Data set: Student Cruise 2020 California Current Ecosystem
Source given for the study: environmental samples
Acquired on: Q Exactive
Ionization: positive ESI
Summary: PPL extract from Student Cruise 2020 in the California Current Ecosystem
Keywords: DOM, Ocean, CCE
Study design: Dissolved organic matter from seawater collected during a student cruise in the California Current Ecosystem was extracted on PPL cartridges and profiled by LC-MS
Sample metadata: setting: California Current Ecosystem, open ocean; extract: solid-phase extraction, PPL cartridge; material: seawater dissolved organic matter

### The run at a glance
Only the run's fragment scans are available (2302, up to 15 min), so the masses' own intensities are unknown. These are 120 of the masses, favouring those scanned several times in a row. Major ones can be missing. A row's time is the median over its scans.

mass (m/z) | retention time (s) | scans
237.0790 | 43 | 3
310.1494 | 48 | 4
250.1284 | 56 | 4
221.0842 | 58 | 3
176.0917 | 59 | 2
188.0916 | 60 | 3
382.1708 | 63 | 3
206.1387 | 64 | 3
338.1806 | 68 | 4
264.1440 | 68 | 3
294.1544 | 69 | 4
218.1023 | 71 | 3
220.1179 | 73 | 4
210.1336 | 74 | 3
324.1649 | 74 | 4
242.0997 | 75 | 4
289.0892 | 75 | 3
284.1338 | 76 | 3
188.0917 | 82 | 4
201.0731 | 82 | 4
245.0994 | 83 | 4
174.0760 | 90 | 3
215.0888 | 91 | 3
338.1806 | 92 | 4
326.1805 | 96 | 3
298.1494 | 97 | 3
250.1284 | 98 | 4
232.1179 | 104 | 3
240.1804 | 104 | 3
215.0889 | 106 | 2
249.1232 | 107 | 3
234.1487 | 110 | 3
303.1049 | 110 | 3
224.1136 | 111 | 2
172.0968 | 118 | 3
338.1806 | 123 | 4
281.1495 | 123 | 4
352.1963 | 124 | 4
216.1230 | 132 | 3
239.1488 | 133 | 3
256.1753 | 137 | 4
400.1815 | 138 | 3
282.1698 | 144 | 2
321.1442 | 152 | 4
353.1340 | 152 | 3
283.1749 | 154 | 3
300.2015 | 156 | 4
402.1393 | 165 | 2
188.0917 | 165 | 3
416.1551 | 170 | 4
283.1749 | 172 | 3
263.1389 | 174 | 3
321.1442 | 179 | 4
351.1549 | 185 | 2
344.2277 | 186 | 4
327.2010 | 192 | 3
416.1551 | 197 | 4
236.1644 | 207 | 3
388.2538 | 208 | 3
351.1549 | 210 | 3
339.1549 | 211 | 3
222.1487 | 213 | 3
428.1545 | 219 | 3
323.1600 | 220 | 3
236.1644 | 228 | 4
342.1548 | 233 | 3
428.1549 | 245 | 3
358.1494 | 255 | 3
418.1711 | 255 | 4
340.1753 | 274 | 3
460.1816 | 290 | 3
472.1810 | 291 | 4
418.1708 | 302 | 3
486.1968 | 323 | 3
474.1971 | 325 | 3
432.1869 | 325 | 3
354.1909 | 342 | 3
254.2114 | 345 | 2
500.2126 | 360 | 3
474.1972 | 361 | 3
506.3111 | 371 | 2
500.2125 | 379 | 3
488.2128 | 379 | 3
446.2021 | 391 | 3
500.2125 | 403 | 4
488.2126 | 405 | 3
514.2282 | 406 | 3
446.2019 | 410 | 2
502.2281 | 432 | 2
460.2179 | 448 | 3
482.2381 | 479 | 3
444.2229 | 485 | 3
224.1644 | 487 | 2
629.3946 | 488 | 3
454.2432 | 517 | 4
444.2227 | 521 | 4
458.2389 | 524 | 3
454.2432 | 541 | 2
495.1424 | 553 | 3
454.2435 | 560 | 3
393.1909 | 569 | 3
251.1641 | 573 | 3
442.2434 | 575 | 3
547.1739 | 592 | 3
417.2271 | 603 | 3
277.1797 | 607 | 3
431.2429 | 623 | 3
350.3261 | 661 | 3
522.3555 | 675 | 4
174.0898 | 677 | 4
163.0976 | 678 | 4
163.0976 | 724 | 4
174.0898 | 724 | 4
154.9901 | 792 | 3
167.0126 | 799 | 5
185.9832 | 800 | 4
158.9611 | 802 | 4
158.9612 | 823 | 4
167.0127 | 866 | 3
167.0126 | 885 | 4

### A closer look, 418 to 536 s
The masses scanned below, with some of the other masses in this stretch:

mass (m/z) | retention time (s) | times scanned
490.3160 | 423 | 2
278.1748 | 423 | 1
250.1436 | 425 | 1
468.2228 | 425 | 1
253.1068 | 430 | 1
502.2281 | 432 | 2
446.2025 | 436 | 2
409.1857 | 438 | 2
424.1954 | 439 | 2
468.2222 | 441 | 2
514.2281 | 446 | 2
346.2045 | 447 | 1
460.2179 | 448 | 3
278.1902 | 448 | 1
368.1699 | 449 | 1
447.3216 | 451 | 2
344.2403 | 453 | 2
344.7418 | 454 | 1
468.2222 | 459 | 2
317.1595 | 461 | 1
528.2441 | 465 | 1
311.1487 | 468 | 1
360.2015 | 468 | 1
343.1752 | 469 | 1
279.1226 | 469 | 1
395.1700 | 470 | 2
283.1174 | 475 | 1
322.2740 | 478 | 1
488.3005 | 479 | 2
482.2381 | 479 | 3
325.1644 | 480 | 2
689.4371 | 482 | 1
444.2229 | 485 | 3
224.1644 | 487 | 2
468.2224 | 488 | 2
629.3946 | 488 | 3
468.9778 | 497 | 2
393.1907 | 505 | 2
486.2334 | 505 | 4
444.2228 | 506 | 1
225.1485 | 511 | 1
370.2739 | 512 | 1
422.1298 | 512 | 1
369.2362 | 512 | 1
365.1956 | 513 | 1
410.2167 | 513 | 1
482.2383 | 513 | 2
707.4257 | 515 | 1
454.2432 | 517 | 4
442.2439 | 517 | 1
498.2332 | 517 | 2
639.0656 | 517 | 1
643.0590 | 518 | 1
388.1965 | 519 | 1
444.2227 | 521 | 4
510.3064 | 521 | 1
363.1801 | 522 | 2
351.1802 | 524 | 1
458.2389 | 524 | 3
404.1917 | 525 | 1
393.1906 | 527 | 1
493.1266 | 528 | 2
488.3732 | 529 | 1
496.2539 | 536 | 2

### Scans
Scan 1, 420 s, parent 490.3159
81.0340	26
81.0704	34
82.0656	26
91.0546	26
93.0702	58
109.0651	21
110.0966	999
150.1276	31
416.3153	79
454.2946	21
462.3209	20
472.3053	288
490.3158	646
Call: The ion is C28H44NO6+. Confidence 1.00.
Ranked candidates for C28H43NO6 [M+H]+:
  0.14 Borrelidin, CC1CC(C)CC(C)C(O)C(C#N)=CC=CCC(C2CCCC2C(=O)O)OC(=O)CC(O)C(C)C1
  0.86 none of these
Peaks:
  490.3158 = precursor
  110.0966 = C7H12N+
  93.0702 = C7H9+

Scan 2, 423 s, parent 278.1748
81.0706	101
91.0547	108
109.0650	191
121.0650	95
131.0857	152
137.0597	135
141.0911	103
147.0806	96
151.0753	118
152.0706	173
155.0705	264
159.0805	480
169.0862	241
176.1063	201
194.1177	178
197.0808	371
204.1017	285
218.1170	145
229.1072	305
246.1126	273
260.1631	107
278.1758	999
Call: The ion is C16H24NO3+. Confidence 0.99.
Peaks:
  278.1758 = precursor
  204.1017 = C12H14NO2+ (loss of C4H10O)
  194.1177 = C11H16NO2+ (loss of C5H8O)
  169.0862 = C9H13O3+ (loss of C7H11N)
  159.0805 = C11H11O+ (loss of C5H13NO2)
  155.0705 = C8H11O3+ (loss of C8H13N)
  152.0706 = C8H10NO2+ (loss of C8H14O)
  151.0753 = C9H11O2+ (loss of C7H13NO)
  147.0806 = C10H11O+ (loss of C6H13NO2)
  141.0911 = C8H13O2+ (loss of C8H11NO)
  137.0597 = C8H9O2+ (loss of C8H15NO)
  131.0857 = C10H11+ (loss of C6H13NO3)
  121.0650 = C8H9O+ (loss of C8H15NO2)
  109.0650 = C7H9O+ (loss of C9H15NO2)
  91.0547 = C7H7+ (loss of C9H17NO3)
  81.0706 = C6H9+ (loss of C10H15NO3)

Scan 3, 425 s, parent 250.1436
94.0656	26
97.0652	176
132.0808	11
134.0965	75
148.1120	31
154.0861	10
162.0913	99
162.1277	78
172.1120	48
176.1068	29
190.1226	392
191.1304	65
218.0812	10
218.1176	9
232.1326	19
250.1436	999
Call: The ion is C14H20NO3+. Confidence 1.00.
Peaks:
  250.1436 = precursor
  191.1304 = C12H17NO+•
  190.1226 = C12H16NO+ (loss of C2H4O2)
  176.1068 = C11H14NO+ (loss of C3H6O2)
  172.1120 = C12H14N+ (loss of C2H6O3)
  162.1277 = C11H16N+ (loss of C3H4O3)
  162.0913 = C10H12NO+ (loss of C4H8O2)
  148.1120 = C10H14N+ (loss of C4H6O3)
  134.0965 = C9H12N+ (loss of C5H8O3)
  97.0652 = C6H9O+ (loss of C8H11NO2)
  94.0656 = C6H8N+ (loss of C8H12O3)

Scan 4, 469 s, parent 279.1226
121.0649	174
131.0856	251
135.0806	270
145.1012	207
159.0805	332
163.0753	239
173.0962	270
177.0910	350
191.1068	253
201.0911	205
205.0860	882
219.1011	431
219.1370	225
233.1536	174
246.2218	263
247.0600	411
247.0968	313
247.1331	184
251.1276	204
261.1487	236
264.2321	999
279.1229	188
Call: The ion is C15H19O5+. Confidence 0.99.
Peaks:
  279.1229 = precursor
  251.1276 = C14H19O4+ (loss of CO)
  247.0968 = C14H15O4+ (loss of CH4O)
  205.0860 = C12H13O3+ (loss of C3H6O2)
  201.0911 = C13H13O2+ (loss of C2H6O3)
  191.1068 = C12H15O2+ (loss of C3H4O3)
  177.0910 = C11H13O2+ (loss of C4H6O3)
  173.0962 = C12H13O+ (loss of C3H6O4)
  163.0753 = C10H11O2+ (loss of C5H8O3)
  159.0805 = C11H11O+ (loss of C4H8O4)
  145.1012 = C11H13+ (loss of C4H6O5)
  135.0806 = C9H11O+ (loss of C6H8O4)
  131.0856 = C10H11+ (loss of C5H8O5)
  121.0649 = C8H9O+ (loss of C7H10O4)

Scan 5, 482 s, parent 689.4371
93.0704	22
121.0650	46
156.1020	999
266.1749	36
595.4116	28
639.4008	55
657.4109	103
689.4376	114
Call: Small ions: 156.1020 C8H14NO2+. Ranked ion formulas (unconfirmed): C38H61N2O9+ 0.42.

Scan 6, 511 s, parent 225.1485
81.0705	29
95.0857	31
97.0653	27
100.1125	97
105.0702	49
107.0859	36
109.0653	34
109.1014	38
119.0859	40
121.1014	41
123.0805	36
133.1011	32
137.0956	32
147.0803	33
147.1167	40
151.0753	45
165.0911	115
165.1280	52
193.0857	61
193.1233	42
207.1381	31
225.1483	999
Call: C13H21O3+; most likely C13H20O3 as [M+H]+. No structure assigned. Confidence 0.76.
Peaks:
  225.1483 = precursor
  207.1381 = C13H19O2+ (loss of H2O)
  193.1233 = C12H17O2+ (loss of CH4O)
  165.1280 = C11H17O+ (loss of C2H4O2)
  165.0911 = C10H13O2+ (loss of C3H8O)
  151.0753 = C9H11O2+ (loss of C4H10O)
  147.1167 = C11H15+ (loss of C2H6O3)
  147.0803 = C10H11O+
  137.0956 = C9H13O+ (loss of C4H8O2)
  133.1011 = C10H13+ (loss of C3H8O3)
  123.0805 = C8H11O+ (loss of C5H10O2)
  121.1014 = C9H13+ (loss of C4H8O3)
  119.0859 = C9H11+ (loss of C4H10O3)
  109.1014 = C8H13+ (loss of C5H8O3)
  109.0653 = C7H9O+ (loss of C6H12O2)
  107.0859 = C8H11+ (loss of C5H10O3)
  105.0702 = C8H9+ (loss of C5H12O3)
  97.0653 = C6H9O+ (loss of C7H12O2)
  95.0857 = C7H11+ (loss of C6H10O3)
  81.0705 = C6H9+ (loss of C7H12O3)

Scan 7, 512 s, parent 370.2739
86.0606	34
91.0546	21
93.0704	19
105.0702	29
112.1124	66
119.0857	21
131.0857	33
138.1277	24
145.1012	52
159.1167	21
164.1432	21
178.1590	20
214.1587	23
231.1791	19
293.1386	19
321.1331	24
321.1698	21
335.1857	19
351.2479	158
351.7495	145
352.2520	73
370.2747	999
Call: Small ions: 145.1012 C11H13+, 138.1277 C9H16N+, 131.0857 C10H11+, 119.0857 C9H11+, 112.1124 C7H14N+, 105.0702 C8H9+, 93.0704 C7H9+, 91.0546 C7H7+, 86.0606 C4H8NO+.

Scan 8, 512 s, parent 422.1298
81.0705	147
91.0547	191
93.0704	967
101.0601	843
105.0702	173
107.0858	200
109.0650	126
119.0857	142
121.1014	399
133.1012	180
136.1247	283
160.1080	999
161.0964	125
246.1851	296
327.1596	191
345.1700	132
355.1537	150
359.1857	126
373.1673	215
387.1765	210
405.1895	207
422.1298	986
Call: Small ions: 160.1080 C6H14N3O2+, 133.1012 C10H13+, 121.1014 C9H13+, 119.0857 C9H11+, 109.0650 C7H9O+, 107.0858 C8H11+, 105.0702 C8H9+, 101.0601 C5H9O2+, 93.0704 C7H9+, 91.0547 C7H7+, 81.0705 C6H9+. Possible markers: 91.0547 (benzyl or tropylium). Ranked ion formulas (unconfirmed): C20H25ClN3O3S+ 0.14.

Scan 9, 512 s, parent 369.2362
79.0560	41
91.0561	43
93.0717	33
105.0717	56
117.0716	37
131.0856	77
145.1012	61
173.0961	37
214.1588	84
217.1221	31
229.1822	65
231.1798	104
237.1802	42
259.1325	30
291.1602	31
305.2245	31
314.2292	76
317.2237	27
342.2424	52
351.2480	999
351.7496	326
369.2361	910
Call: Small ions: 145.1012 C11H13+, 131.0856 C10H11+.

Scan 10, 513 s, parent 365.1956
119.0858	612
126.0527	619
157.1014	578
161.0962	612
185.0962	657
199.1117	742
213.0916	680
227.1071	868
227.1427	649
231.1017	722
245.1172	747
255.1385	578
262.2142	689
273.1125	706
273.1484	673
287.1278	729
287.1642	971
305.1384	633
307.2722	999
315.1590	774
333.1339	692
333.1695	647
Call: C20H29O6+; most likely C20H28O6 as [M+H]+. No structure assigned. Confidence 0.84.
Peaks:
  333.1695 = C19H25O5+ (loss of CH4O)
  315.1590 = C19H23O4+
  305.1384 = C17H21O5+ (loss of C3H8O)
  287.1642 = C18H23O3+ (loss of C2H6O3)
  287.1278 = C17H19O4+
  273.1484 = C17H21O3+ (loss of C3H8O3)
  255.1385 = C17H19O2+
  245.1172 = C15H17O3+ (loss of C5H12O3)
  231.1017 = C14H15O3+ (loss of C6H14O3)
  199.1117 = C14H15O+ (loss of C6H14O5)
  185.0962 = C13H13O+ (loss of C7H16O5)
  161.0962 = C11H13O+
  157.1014 = C12H13+
  119.0858 = C9H11+

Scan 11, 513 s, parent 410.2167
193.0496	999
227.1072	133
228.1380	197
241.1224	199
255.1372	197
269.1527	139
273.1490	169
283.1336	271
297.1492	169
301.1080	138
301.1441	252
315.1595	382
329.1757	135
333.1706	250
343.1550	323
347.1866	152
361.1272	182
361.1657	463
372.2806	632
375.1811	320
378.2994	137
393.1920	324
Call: C21H32NO7+; most likely C21H28O7 as [M+NH4]+. No structure assigned. Confidence 0.89.
Peaks:
  393.1920 = C21H29O7+ (loss of NH3)
  375.1811 = C21H27O6+ (loss of H2O + NH3)
  361.1657 = C20H25O6+
  347.1866 = C20H27O5+ (loss of CH5NO2)
  343.1550 = C20H23O5+
  333.1706 = C19H25O5+ (loss of C2H7NO2)
  329.1757 = C20H25O4+
  315.1595 = C19H23O4+
  301.1441 = C18H21O4+
  297.1492 = C19H21O3+
  283.1336 = C18H19O3+
  273.1490 = C17H21O3+ (loss of C4H11NO4)
  228.1380 = C15H18NO+ (loss of C6H14O6)
  193.0496 = C10H9O4+

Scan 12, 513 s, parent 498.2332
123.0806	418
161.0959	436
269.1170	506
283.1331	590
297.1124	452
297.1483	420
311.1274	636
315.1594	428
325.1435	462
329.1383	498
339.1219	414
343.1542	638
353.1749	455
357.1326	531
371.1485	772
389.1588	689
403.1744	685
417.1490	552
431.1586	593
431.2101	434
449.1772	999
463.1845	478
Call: Ion formula probably C24H36NO10+.

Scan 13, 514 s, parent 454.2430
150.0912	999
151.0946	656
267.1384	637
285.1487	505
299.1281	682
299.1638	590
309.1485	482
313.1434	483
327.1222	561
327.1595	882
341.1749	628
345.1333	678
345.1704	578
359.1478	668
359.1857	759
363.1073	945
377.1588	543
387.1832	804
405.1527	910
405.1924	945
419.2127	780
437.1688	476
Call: Ion formula probably C23H36NO8+.

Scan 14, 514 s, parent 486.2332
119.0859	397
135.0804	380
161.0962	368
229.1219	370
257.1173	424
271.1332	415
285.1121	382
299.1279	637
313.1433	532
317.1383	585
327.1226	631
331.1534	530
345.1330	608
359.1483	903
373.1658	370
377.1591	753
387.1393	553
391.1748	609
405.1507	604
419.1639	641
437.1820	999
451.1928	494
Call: C23H36NO10+; most likely C23H32O10 as [M+NH4]+. No structure assigned.

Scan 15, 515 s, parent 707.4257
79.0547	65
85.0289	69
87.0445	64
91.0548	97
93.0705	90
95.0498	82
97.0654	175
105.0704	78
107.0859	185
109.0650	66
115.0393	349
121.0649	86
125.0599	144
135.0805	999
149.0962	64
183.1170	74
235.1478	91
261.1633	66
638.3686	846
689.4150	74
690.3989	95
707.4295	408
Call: Small ions: 149.0962 C10H13O+, 135.0805 C9H11O+, 125.0599 C7H9O2+, 121.0649 C8H9O+, 115.0393 C5H7O3+, 109.0650 C7H9O+, 107.0859 C8H11+, 105.0704 C8H9+, 97.0654 C6H9O+, 95.0498 C6H7O+, 93.0705 C7H9+, 91.0548 C7H7+, 87.0445 C4H7O2+, 85.0289 C4H5O2+, 79.0547 C6H7+. Ranked ion formulas (unconfirmed): C33H63N4O10S+ 0.23.

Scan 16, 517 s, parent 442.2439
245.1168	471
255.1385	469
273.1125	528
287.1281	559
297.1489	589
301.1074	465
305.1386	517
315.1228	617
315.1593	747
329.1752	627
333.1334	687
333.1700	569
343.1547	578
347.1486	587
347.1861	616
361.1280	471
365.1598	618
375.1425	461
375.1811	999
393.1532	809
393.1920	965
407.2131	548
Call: C22H36NO8+; most likely C22H32O8 as [M+NH4]+. No structure assigned.

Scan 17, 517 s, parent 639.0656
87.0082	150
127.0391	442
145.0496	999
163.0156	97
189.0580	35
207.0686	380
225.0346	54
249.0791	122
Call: Small ions: 127.0391 C6H7O3+, 87.0082 C3H3O3+.

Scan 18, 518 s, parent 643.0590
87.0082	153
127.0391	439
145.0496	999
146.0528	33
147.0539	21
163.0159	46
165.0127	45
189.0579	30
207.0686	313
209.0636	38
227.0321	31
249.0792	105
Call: Small ions: 127.0391 C6H7O3+, 87.0082 C3H3O3+.

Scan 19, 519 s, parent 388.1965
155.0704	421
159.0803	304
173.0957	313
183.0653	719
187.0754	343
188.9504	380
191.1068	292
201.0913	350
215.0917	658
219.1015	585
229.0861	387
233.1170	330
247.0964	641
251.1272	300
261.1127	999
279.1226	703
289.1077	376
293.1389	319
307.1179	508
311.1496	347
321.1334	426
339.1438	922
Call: C18H30NO8+; most likely C18H26O8 as [M+NH4]+. No structure assigned. Confidence 0.90.
Peaks:
  339.1438 = C17H23O7+
  321.1334 = C17H21O6+
  311.1496 = C16H23O6+ (loss of C2H7NO2)
  307.1179 = C16H19O6+
  293.1389 = C16H21O5+
  289.1077 = C16H17O5+
  279.1226 = C15H19O5+
  261.1127 = C15H17O4+
  215.0917 = C10H15O5+ (loss of C8H15NO3)
  201.0913 = C13H13O2+
  191.1068 = C12H15O2+ (loss of C6H15NO6)
  187.0754 = C12H11O2+
  183.0653 = C9H11O4+
  173.0957 = C12H13O+
  159.0803 = C11H11O+
  155.0704 = C8H11O3+

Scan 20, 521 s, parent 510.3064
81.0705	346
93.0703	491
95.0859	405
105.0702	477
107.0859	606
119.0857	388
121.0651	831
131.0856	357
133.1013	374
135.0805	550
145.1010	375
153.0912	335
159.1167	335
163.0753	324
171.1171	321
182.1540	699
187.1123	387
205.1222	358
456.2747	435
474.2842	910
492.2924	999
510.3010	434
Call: C27H44NO8+; most likely C27H43NO8 as [M+H]+. No structure assigned. Confidence 0.70.
Peaks:
  456.2747 = C27H38NO5+ (loss of 3 H2O)
  205.1222 = C13H17O2+
  187.1123 = C13H15O+
  182.1540 = C11H20NO+
  171.1171 = C13H15+
  163.0753 = C10H11O2+
  159.1167 = C12H15+
  153.0912 = C9H13O2+
  145.1010 = C11H13+
  135.0805 = C9H11O+
  133.1013 = C10H13+
  131.0856 = C10H11+
  121.0651 = C8H9O+
  119.0857 = C9H11+
  107.0859 = C8H11+
  105.0702 = C8H9+
  95.0859 = C7H11+
  93.0703 = C7H9+
  81.0705 = C6H9+

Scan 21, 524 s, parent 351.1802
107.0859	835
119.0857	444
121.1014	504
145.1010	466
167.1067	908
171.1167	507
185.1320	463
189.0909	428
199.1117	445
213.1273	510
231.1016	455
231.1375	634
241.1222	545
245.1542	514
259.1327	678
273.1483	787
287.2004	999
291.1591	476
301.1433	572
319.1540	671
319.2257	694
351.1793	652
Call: The ion is C19H27O6+. Confidence 0.99.
Peaks:
  351.1793 = precursor
  319.1540 = C18H23O5+ (loss of CH4O)
  301.1433 = C18H21O4+
  291.1591 = C17H23O4+ (loss of C2H4O2)
  273.1483 = C17H21O3+ (loss of C2H6O3)
  259.1327 = C16H19O3+ (loss of C3H8O3)
  245.1542 = C16H21O2+ (loss of C3H6O4)
  241.1222 = C16H17O2+
  231.1016 = C14H15O3+ (loss of C5H12O3)
  213.1273 = C15H17O+ (loss of C4H10O5)
  199.1117 = C14H15O+ (loss of C5H12O5)
  189.0909 = C12H13O2+ (loss of C7H14O4)
  171.1167 = C13H15+ (loss of C6H12O6)
  167.1067 = C10H15O2+ (loss of C9H12O4)
  145.1010 = C11H13+
  121.1014 = C9H13+
  119.0857 = C9H11+
  107.0859 = C8H11+

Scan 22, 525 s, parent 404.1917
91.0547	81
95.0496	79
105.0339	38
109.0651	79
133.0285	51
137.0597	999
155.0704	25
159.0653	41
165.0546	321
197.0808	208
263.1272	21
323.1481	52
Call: Ion formula probably C18H30NO9+. Confidence 0.56.
Peaks:
  197.0808 = C10H13O4+
  165.0546 = C9H9O3+
  159.0653 = C7H11O4+
  137.0597 = C8H9O2+
  133.0285 = C8H5O2+
  109.0651 = C7H9O+
  95.0496 = C6H7O+
  91.0547 = C7H7+

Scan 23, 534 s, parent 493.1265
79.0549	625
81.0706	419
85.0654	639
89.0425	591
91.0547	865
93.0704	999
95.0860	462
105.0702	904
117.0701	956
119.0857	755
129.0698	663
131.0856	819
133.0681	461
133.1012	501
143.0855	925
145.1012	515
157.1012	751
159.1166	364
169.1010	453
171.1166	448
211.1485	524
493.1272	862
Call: Small ions: 157.1012 C12H13+, 145.1012 C11H13+, 143.0855 C11H11+, 133.1012 C10H13+, 131.0856 C10H11+, 129.0698 C10H9+, 119.0857 C9H11+, 117.0701 C9H9+, 105.0702 C8H9+, 95.0860 C7H11+, 93.0704 C7H9+, 91.0547 C7H7+, 85.0654 C5H9O+, 81.0706 C6H9+, 79.0549 C6H7+. Possible markers: 91.0547 (benzyl or tropylium). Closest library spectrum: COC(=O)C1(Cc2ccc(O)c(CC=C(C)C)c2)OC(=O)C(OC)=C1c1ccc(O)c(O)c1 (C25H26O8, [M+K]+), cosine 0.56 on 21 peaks; too weak to name it.

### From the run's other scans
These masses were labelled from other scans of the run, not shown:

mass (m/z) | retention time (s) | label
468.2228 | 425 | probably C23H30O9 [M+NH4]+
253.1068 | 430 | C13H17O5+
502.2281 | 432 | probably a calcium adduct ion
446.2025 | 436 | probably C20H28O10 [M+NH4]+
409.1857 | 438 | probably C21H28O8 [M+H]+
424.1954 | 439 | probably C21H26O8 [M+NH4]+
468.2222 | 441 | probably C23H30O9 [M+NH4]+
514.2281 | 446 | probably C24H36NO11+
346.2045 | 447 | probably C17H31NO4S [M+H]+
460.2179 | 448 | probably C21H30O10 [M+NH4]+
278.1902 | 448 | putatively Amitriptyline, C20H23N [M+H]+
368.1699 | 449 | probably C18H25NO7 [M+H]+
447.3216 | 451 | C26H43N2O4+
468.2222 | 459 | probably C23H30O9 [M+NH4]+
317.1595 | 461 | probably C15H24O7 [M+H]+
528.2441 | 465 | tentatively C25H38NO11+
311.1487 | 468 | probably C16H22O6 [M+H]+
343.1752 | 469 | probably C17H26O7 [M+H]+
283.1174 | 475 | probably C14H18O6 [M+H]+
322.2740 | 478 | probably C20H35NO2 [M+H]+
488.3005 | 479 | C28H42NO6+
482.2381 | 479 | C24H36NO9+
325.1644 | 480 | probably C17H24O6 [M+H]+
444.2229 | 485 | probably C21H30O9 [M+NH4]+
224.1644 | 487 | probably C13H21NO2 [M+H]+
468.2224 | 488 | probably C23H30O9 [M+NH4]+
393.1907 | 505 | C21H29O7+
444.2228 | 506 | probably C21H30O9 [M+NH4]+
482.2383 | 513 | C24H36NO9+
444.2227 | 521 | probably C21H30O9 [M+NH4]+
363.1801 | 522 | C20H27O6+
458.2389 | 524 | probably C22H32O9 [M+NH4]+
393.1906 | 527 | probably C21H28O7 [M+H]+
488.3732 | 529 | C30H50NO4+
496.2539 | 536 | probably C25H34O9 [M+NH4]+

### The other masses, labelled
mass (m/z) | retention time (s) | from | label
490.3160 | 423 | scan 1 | C28H44NO6+
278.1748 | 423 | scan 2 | C16H24NO3+
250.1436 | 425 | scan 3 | C14H20NO3+
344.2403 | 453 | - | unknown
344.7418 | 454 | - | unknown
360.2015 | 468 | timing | probably [M+NH4]+ of the molecule that gives 343.1752 (C17H26O7)
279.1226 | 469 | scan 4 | C15H19O5+
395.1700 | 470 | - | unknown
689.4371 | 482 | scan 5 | unknown
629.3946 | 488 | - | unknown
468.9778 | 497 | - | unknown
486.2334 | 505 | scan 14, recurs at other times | probably C23H32O10 [M+NH4]+ (perhaps background, or a peak's tail)
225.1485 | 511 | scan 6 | probably C13H20O3 [M+H]+
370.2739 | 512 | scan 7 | unknown
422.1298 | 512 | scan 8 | unknown
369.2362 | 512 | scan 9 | unknown
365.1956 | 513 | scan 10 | probably C20H28O6 [M+H]+
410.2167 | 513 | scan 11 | probably C21H28O7 [M+NH4]+
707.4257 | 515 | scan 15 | unknown
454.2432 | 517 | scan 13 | tentatively C23H36NO8+
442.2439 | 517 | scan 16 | probably C22H32O8 [M+NH4]+
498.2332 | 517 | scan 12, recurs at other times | tentatively C24H36NO10+ (perhaps background, or a peak's tail)
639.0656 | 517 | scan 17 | unknown
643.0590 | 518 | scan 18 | unknown
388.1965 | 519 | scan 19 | probably C18H26O8 [M+NH4]+
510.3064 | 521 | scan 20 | probably C27H43NO8 [M+H]+
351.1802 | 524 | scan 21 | C19H27O6+
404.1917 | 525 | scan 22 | tentatively C18H30NO9+
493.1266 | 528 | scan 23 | unknown

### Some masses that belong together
- At 469 s, 2 masses probably come from one molecule, C17H26O7: 343.1752 [M+H]+ and 360.2015 [M+NH4]+.